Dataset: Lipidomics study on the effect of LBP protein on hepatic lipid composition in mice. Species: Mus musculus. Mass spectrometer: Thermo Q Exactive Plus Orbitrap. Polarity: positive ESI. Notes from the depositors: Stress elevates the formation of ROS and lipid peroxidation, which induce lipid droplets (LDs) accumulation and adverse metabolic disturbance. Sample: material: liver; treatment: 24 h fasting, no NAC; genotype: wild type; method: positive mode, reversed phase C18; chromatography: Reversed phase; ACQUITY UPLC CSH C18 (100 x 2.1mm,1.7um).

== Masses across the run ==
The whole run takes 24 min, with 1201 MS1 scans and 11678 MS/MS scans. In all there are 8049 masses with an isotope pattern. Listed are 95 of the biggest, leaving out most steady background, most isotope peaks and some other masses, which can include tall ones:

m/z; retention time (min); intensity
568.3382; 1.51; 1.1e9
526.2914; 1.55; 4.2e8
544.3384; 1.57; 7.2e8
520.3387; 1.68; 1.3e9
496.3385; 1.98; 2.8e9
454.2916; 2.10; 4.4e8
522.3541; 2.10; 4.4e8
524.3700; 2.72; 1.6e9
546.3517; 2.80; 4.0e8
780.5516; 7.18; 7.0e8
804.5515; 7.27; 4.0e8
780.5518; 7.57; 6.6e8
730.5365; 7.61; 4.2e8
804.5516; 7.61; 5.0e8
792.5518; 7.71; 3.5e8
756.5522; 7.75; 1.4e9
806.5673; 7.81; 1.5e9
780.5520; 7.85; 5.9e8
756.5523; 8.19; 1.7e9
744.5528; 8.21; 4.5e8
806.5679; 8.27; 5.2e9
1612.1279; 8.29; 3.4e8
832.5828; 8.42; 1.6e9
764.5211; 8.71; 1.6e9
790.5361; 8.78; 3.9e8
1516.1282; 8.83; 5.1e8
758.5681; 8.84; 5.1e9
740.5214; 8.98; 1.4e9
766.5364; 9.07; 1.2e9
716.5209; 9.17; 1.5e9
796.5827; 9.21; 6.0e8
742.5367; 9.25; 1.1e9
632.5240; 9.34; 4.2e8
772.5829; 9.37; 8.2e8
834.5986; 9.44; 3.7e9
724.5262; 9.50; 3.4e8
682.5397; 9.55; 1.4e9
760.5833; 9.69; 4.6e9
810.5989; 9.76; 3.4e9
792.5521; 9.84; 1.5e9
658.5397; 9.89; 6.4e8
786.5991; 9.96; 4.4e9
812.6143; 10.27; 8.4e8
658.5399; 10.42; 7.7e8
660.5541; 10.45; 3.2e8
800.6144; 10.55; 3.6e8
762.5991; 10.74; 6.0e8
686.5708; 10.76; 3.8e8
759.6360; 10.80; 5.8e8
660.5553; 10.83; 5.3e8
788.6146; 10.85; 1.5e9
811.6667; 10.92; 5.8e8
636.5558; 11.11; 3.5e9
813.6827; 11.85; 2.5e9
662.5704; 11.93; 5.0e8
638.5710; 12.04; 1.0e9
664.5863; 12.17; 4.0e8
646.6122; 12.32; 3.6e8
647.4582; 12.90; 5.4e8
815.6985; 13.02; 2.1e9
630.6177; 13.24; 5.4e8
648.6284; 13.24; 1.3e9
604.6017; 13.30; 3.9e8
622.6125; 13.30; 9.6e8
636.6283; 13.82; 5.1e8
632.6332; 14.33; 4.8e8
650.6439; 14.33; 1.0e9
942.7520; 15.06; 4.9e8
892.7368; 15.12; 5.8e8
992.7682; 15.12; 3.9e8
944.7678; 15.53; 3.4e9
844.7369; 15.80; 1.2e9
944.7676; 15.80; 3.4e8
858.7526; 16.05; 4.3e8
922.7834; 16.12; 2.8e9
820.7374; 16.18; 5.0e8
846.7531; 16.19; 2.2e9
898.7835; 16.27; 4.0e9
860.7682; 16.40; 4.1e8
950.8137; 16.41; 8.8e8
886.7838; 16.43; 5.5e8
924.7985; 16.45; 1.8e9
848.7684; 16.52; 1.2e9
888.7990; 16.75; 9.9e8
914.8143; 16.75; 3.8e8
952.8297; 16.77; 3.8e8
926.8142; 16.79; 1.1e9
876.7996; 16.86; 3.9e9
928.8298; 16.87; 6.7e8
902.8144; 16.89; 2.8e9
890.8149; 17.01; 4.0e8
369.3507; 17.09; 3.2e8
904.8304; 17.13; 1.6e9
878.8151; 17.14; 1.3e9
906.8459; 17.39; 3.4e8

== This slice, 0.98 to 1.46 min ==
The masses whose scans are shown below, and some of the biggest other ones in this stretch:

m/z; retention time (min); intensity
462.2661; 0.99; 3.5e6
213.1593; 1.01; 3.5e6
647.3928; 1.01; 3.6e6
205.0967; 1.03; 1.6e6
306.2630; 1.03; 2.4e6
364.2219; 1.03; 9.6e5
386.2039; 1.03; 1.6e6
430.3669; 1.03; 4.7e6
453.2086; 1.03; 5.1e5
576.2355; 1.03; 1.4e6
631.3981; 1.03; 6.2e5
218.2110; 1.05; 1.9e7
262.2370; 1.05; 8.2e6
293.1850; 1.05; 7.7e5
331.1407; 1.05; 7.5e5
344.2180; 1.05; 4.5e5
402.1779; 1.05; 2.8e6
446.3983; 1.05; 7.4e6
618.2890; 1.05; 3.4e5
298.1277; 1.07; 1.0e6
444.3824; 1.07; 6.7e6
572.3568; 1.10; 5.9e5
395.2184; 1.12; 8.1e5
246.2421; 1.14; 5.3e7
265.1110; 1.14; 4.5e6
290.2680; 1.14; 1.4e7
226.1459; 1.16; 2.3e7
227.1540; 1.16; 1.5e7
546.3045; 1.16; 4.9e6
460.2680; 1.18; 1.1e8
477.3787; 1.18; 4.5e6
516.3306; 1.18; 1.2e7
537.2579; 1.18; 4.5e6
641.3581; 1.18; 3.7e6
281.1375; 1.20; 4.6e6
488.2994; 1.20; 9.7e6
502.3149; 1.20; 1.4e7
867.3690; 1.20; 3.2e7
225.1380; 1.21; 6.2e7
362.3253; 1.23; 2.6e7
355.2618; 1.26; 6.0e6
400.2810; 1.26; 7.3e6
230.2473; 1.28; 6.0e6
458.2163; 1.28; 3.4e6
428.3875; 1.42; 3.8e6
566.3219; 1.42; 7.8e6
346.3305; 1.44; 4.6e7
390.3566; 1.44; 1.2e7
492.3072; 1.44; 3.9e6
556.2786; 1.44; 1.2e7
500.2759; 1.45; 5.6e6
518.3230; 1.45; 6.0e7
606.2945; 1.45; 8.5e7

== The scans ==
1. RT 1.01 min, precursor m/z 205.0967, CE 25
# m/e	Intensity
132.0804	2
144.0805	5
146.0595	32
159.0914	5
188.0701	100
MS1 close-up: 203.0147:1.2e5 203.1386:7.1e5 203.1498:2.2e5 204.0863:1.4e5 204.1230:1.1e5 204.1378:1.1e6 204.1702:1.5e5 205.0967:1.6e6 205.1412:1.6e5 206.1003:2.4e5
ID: [M+H]+ of Tryptophan (C11H12N2O2); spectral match. NC(Cc1c[nH]c2ccccc12)C(=O)O The isomer O=C(O)CNCc1c[nH]c2ccccc12 fits about as well. Belongs to Indoles and derivatives.
Peak assignments:
  132.0804 C9H10N+ (loss of C2H3NO2)
  144.0805 C10H10N+ (loss of CH3NO2)
  146.0595 C9H8NO+ (loss of C2H5NO)
  159.0914 C10H11N2+ (loss of CH2O2)
  188.0701 C11H10NO2+ (loss of NH3)

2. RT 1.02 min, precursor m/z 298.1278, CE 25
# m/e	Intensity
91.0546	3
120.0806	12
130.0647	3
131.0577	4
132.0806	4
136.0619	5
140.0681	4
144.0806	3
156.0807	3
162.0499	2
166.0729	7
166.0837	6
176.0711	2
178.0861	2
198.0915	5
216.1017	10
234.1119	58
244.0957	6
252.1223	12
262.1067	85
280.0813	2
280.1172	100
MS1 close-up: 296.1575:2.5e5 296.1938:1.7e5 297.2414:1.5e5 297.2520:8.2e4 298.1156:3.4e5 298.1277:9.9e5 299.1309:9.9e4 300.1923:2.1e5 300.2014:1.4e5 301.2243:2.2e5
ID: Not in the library, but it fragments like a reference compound (O=CC(NC(Cc1ccccc1)C(=O)O)C(O)C(O)C(O)CO) offset by -30.0106 = -CH2O. (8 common, 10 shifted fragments) Ion C14H20NO6+, neutral C14H19NO6. The scaffold is a hypothesis.
Peak assignments:
  91.0546 C7H7+
  120.0806 C8H10N+
  130.0647 C9H8N+
  132.0806 C9H10N+
  144.0806 C10H10N+
  156.0807 C11H10N+
  178.0861 C10H12NO2+
  198.0915 C13H12NO+
  216.1017 C13H14NO2+
  234.1119 C13H16NO3+ (loss of CH2O2 + H2O)
  252.1223 C13H18NO4+ (loss of CH2O2)
  262.1067 C14H16NO4+ (loss of 2 H2O)
  280.1172 C14H18NO5+ (loss of H2O)

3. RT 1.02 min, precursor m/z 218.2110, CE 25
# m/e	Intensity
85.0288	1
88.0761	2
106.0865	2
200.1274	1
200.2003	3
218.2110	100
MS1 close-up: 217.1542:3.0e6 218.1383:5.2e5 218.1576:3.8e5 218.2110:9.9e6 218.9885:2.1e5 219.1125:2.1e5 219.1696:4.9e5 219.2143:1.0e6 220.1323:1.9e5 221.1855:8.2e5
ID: The ion is C12H28NO2+. Estimated probability 0.99.
Peak assignments:
  88.0761 C4H10NO+
  106.0865 C4H12NO2+
  200.2003 C12H26NO+ (loss of H2O)
  218.2110 C12H28NO2+ precursor

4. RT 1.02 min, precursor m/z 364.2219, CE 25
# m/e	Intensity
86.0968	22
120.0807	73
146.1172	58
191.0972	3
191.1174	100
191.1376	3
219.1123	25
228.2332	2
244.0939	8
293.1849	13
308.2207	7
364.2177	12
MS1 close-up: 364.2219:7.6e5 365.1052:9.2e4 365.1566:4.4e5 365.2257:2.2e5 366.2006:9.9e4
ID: C19H30N3O4+; most likely C19H29N3O4 as [M+H]+. No structure assigned. Estimated probability 0.99. Class: Polypeptides.
Peak assignments:
  86.0968 C5H12N+
  120.0807 C8H10N+
  146.1172 C7H16NO2+
  191.1174 C11H15N2O+
  219.1123 C12H15N2O2+
Chance of each structure for C19H29N3O4 [M+H]+:
  14% COC(=O)C(CC(C)C)NC(=O)C(Cc1ccccc1)NC(=O)C(C)N (in silico)
  86% not listed

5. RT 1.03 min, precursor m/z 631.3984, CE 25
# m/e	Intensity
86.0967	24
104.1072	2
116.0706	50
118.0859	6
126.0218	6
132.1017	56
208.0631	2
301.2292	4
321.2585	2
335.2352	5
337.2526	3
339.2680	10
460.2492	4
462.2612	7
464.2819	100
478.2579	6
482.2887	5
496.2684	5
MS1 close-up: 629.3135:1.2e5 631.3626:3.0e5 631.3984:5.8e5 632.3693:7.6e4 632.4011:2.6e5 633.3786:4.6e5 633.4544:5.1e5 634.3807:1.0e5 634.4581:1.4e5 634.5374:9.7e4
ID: Fragments with one fitting formula: 118.0859 C5H12NO2+, 116.0706 C5H10NO2+, 86.0967 C5H12N+.

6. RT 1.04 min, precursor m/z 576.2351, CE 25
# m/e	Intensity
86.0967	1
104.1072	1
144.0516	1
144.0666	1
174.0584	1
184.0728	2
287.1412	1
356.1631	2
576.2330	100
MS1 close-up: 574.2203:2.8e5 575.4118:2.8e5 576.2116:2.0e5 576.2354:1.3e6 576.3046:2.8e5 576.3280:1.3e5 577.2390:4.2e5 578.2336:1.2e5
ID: Fragments with one fitting formula: 104.1072 C5H14NO+, 86.0967 C5H12N+. Possible markers: 104.1072 (choline).

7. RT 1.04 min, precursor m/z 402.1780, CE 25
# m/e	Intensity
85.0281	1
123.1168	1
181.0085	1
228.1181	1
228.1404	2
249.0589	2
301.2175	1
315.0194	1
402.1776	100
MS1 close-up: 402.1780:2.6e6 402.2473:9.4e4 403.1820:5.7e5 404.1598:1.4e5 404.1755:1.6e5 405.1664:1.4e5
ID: Appears at about the same time as scan 4, and the two masses fit one molecule, C19H29N3O4, as [M+H]+ there and [M+K]+ here. The ion is then C19H29KN3O4+.

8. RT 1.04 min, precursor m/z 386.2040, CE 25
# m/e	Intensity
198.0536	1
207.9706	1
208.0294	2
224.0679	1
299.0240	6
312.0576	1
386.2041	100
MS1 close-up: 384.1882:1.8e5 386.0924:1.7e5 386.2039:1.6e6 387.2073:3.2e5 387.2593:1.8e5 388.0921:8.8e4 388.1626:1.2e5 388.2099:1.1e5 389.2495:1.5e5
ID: Appears at about the same time as scan 4, and together they fit one molecule, C19H29N3O4, as [M+H]+ there and [M+Na]+ here. So this ion is probably C19H29N3NaO4+.

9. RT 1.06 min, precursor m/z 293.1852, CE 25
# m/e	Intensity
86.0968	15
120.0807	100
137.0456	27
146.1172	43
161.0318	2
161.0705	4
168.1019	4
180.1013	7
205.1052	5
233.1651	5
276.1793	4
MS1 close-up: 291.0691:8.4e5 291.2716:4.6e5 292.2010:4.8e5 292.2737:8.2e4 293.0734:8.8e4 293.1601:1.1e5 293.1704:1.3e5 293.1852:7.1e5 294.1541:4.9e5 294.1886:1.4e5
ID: C16H25N2O3+; most likely C16H24N2O3 as [M+H]+. No structure assigned. Estimated probability 0.96. Class: Carboxylic acids and derivatives.
Peak assignments:
  86.0968 C5H12N+
  120.0807 C8H10N+
  146.1172 C7H16NO2+
  161.0705 C9H9N2O+
  168.1019 C9H14NO2+
  180.1013 C10H14NO2+
  233.1651 C14H21N2O+ (loss of C2H4O2)
Chance of each structure for C16H24N2O3 [M+H]+:
  46% COC(=O)C(CC(C)C)NC(=O)C(N)Cc1ccccc1
  7% COC(=O)C(Cc1ccccc1)NC(=O)C(N)CC(C)C
  3% CCC(C)C(NC(=O)C(N)Cc1ccccc1)C(=O)OC (in silico)
  44% not listed

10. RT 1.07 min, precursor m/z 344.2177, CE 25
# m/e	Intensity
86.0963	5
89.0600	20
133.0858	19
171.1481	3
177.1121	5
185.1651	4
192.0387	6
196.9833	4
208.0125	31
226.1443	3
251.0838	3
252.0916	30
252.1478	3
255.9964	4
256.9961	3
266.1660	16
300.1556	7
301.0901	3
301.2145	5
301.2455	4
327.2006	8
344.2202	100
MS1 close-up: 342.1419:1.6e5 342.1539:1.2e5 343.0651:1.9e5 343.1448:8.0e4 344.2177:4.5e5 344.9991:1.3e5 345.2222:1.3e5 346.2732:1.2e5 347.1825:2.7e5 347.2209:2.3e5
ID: Fragments with one fitting formula: 89.0600 C4H9O2+, 86.0963 C5H12N+. Possible markers: 89.0600 (polyethylene glycol unit).

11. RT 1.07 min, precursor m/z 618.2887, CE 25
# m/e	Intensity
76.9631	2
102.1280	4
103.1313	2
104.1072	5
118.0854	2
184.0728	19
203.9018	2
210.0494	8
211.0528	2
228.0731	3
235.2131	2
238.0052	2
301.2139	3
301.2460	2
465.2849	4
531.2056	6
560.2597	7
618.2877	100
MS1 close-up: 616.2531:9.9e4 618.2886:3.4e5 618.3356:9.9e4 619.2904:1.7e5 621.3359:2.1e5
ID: Fragments with one fitting formula: 104.1072 C5H14NO+, 102.1280 C6H16N+. Possible markers: 104.1072 (choline).

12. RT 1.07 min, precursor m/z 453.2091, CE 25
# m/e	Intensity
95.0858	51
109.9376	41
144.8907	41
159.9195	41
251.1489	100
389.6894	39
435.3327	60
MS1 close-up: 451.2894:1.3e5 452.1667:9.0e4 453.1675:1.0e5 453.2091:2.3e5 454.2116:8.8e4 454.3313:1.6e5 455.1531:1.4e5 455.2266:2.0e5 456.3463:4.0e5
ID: Tentative composition C18H38KO10+. Another ion of the same compound would help confirm this.

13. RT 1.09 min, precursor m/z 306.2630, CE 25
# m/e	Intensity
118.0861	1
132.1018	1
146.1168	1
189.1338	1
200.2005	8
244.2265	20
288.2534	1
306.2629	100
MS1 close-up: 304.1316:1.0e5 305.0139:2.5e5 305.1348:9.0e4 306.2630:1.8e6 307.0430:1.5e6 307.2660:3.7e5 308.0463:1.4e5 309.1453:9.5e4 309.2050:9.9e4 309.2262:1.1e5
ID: Tentatively 2-[2-[2-(2-hydroxyethoxy)ethyl-octylamino]ethoxy]ethanol, CCCCCCCCN(CCOCCO)CCOCCO (C16H35NO4, [M+H]+). Estimated probability 0.67.
Peak assignments:
  200.2005 C12H26NO+
  244.2265 C14H30NO2+ (loss of C2H6O2)
  288.2534 C16H34NO3+ (loss of H2O)
  306.2629 C16H36NO4+ precursor
Chance of each structure for C16H35NO4 [M+H]+:
  67% 2-[2-[2-(2-hydroxyethoxy)ethyl-octylamino]ethoxy]ethanol, CCCCCCCCN(CCOCCO)CCOCCO
  33% not listed

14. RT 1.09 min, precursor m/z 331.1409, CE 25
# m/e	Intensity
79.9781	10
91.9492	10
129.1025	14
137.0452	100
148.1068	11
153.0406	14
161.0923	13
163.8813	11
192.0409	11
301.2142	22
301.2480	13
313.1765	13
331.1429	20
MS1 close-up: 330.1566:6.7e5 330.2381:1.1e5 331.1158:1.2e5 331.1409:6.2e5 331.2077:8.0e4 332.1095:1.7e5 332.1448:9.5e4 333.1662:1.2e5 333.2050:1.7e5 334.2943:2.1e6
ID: Elutes with scan 9, and the two masses fit one molecule, C16H24N2O3, as [M+H]+ there and [M+K]+ here. The ion is then C16H24KN2O3+.

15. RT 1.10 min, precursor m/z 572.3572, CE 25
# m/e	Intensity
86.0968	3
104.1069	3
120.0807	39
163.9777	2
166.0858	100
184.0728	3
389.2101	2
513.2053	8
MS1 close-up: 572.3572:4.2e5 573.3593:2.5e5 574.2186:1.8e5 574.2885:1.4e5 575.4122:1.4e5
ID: Tentative composition C33H50NO7+. Estimated probability 0.74.
Peak assignments:
  120.0807 C8H10N+
  166.0858 C9H12NO2+

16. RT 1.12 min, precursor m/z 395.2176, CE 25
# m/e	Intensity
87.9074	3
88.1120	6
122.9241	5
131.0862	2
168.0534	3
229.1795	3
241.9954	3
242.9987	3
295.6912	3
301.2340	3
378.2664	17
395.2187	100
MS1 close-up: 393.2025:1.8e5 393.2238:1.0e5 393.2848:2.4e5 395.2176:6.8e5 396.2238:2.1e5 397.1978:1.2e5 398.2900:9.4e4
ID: Fragments with one fitting formula: 131.0862 C10H11+, 88.1120 C5H14N+.

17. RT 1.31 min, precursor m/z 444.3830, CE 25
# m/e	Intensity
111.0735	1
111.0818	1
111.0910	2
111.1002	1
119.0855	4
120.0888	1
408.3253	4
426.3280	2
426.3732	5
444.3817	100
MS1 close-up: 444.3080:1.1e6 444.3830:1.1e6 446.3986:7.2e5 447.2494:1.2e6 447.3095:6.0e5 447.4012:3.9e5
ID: Mass differences fit H2O to 426.3732. Fragments with one fitting formula: 119.0855 C9H11+. The spectrum may be mixed.

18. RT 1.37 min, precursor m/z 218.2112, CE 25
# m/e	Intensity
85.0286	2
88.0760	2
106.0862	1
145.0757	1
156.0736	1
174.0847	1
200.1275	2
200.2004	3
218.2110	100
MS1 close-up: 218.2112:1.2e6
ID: The ion is C12H28NO2+. Estimated probability 0.99.
Peak assignments:
  88.0760 C4H10NO+
  106.0862 C4H12NO2+
  200.2004 C12H26NO+ (loss of H2O)
  218.2110 C12H28NO2+ precursor

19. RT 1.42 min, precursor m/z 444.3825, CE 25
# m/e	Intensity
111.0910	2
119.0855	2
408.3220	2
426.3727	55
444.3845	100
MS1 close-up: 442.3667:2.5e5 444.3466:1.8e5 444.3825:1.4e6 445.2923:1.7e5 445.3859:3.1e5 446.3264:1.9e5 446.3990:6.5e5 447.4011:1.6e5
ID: Tentative composition C29H50NO2+. Estimated probability 0.59.
Peak assignments:
  119.0855 C9H11+
  426.3727 C29H48NO+ (loss of H2O)
  444.3845 C29H50NO2+ precursor

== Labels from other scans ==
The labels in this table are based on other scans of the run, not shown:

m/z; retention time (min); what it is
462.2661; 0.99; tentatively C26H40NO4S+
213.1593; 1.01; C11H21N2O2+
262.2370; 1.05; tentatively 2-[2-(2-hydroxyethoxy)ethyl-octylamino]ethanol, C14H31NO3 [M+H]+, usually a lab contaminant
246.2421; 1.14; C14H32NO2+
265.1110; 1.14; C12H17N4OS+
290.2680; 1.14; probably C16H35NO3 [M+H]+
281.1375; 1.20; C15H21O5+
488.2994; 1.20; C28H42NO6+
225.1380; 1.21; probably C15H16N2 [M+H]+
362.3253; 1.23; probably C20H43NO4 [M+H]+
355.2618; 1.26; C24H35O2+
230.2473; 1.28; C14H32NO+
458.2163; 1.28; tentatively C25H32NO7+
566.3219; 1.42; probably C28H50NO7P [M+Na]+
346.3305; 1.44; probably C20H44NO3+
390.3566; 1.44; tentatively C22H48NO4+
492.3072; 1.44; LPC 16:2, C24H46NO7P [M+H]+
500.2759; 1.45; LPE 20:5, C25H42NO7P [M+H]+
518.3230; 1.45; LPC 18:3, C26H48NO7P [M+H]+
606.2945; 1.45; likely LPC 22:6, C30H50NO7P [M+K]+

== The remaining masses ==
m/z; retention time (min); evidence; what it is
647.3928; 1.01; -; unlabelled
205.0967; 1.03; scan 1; putatively Tryptophan or an isomer, C11H12N2O2 [M+H]+
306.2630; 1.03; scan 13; tentatively 2-[2-[2-(2-hydroxyethoxy)ethyl-octylamino]ethoxy]ethanol, C16H35NO4 [M+H]+, usually a lab contaminant
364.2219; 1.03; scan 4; probably C19H29N3O4 [M+H]+
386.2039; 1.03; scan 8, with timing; probably [M+Na]+ of the molecule that gives 364.2219 (C19H29N3O4)
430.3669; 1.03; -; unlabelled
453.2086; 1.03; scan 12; tentatively C18H38KO10+
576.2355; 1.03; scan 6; unlabelled
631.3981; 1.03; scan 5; unlabelled
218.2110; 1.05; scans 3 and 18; C12H28NO2+
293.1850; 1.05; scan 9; probably C16H24N2O3 [M+H]+
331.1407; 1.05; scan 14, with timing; probably [M+K]+ of the molecule that gives 293.1850 (C16H24N2O3)
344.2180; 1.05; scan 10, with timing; probably [M+K]+ of the molecule that gives 306.2630 (C16H35NO4), usually a lab contaminant
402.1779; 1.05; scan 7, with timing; probably [M+K]+ of the molecule that gives 364.2219 (C19H29N3O4)
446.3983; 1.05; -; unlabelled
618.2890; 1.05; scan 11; unlabelled
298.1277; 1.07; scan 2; C14H20NO6+
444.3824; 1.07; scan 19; tentatively C29H50NO2+
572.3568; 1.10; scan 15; tentatively C33H50NO7+
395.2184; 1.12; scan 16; unlabelled
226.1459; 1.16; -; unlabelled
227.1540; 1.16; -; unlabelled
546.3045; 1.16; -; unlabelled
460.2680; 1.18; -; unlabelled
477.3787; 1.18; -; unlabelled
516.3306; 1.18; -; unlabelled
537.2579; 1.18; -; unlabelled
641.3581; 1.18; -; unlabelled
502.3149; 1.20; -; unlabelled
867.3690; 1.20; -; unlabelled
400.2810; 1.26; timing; probably [M+K]+ of the molecule that gives 362.3253 (C20H43NO4)
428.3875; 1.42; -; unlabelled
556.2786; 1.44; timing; probably [M+K]+ of the molecule that gives 518.3230 (LPC 18:3)

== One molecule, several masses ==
- At 1.03 min, 2 masses probably come from one molecule, tentatively 2-[2-[2-(2-hydroxyethoxy)ethyl-octylamino]ethoxy]ethanol (C16H35NO4), usually a lab contaminant: 306.2630 [M+H]+ and 344.2180 [M+K]+.
- At 1.03 min, 3 masses probably come from one molecule, C19H29N3O4: 364.2219 [M+H]+, 386.2039 [M+Na]+ and 402.1779 [M+K]+.
- At 1.05 min, 2 masses probably come from one molecule, C16H24N2O3: 293.1850 [M+H]+ and 331.1407 [M+K]+.
- At 1.23 min, 2 masses probably come from one molecule, C20H43NO4: 362.3253 [M+H]+ and 400.2810 [M+K]+.
- At 1.45 min, 2 masses probably come from one molecule, LPC 18:3 (C26H48NO7P): 518.3230 [M+H]+ and 556.2786 [M+K]+.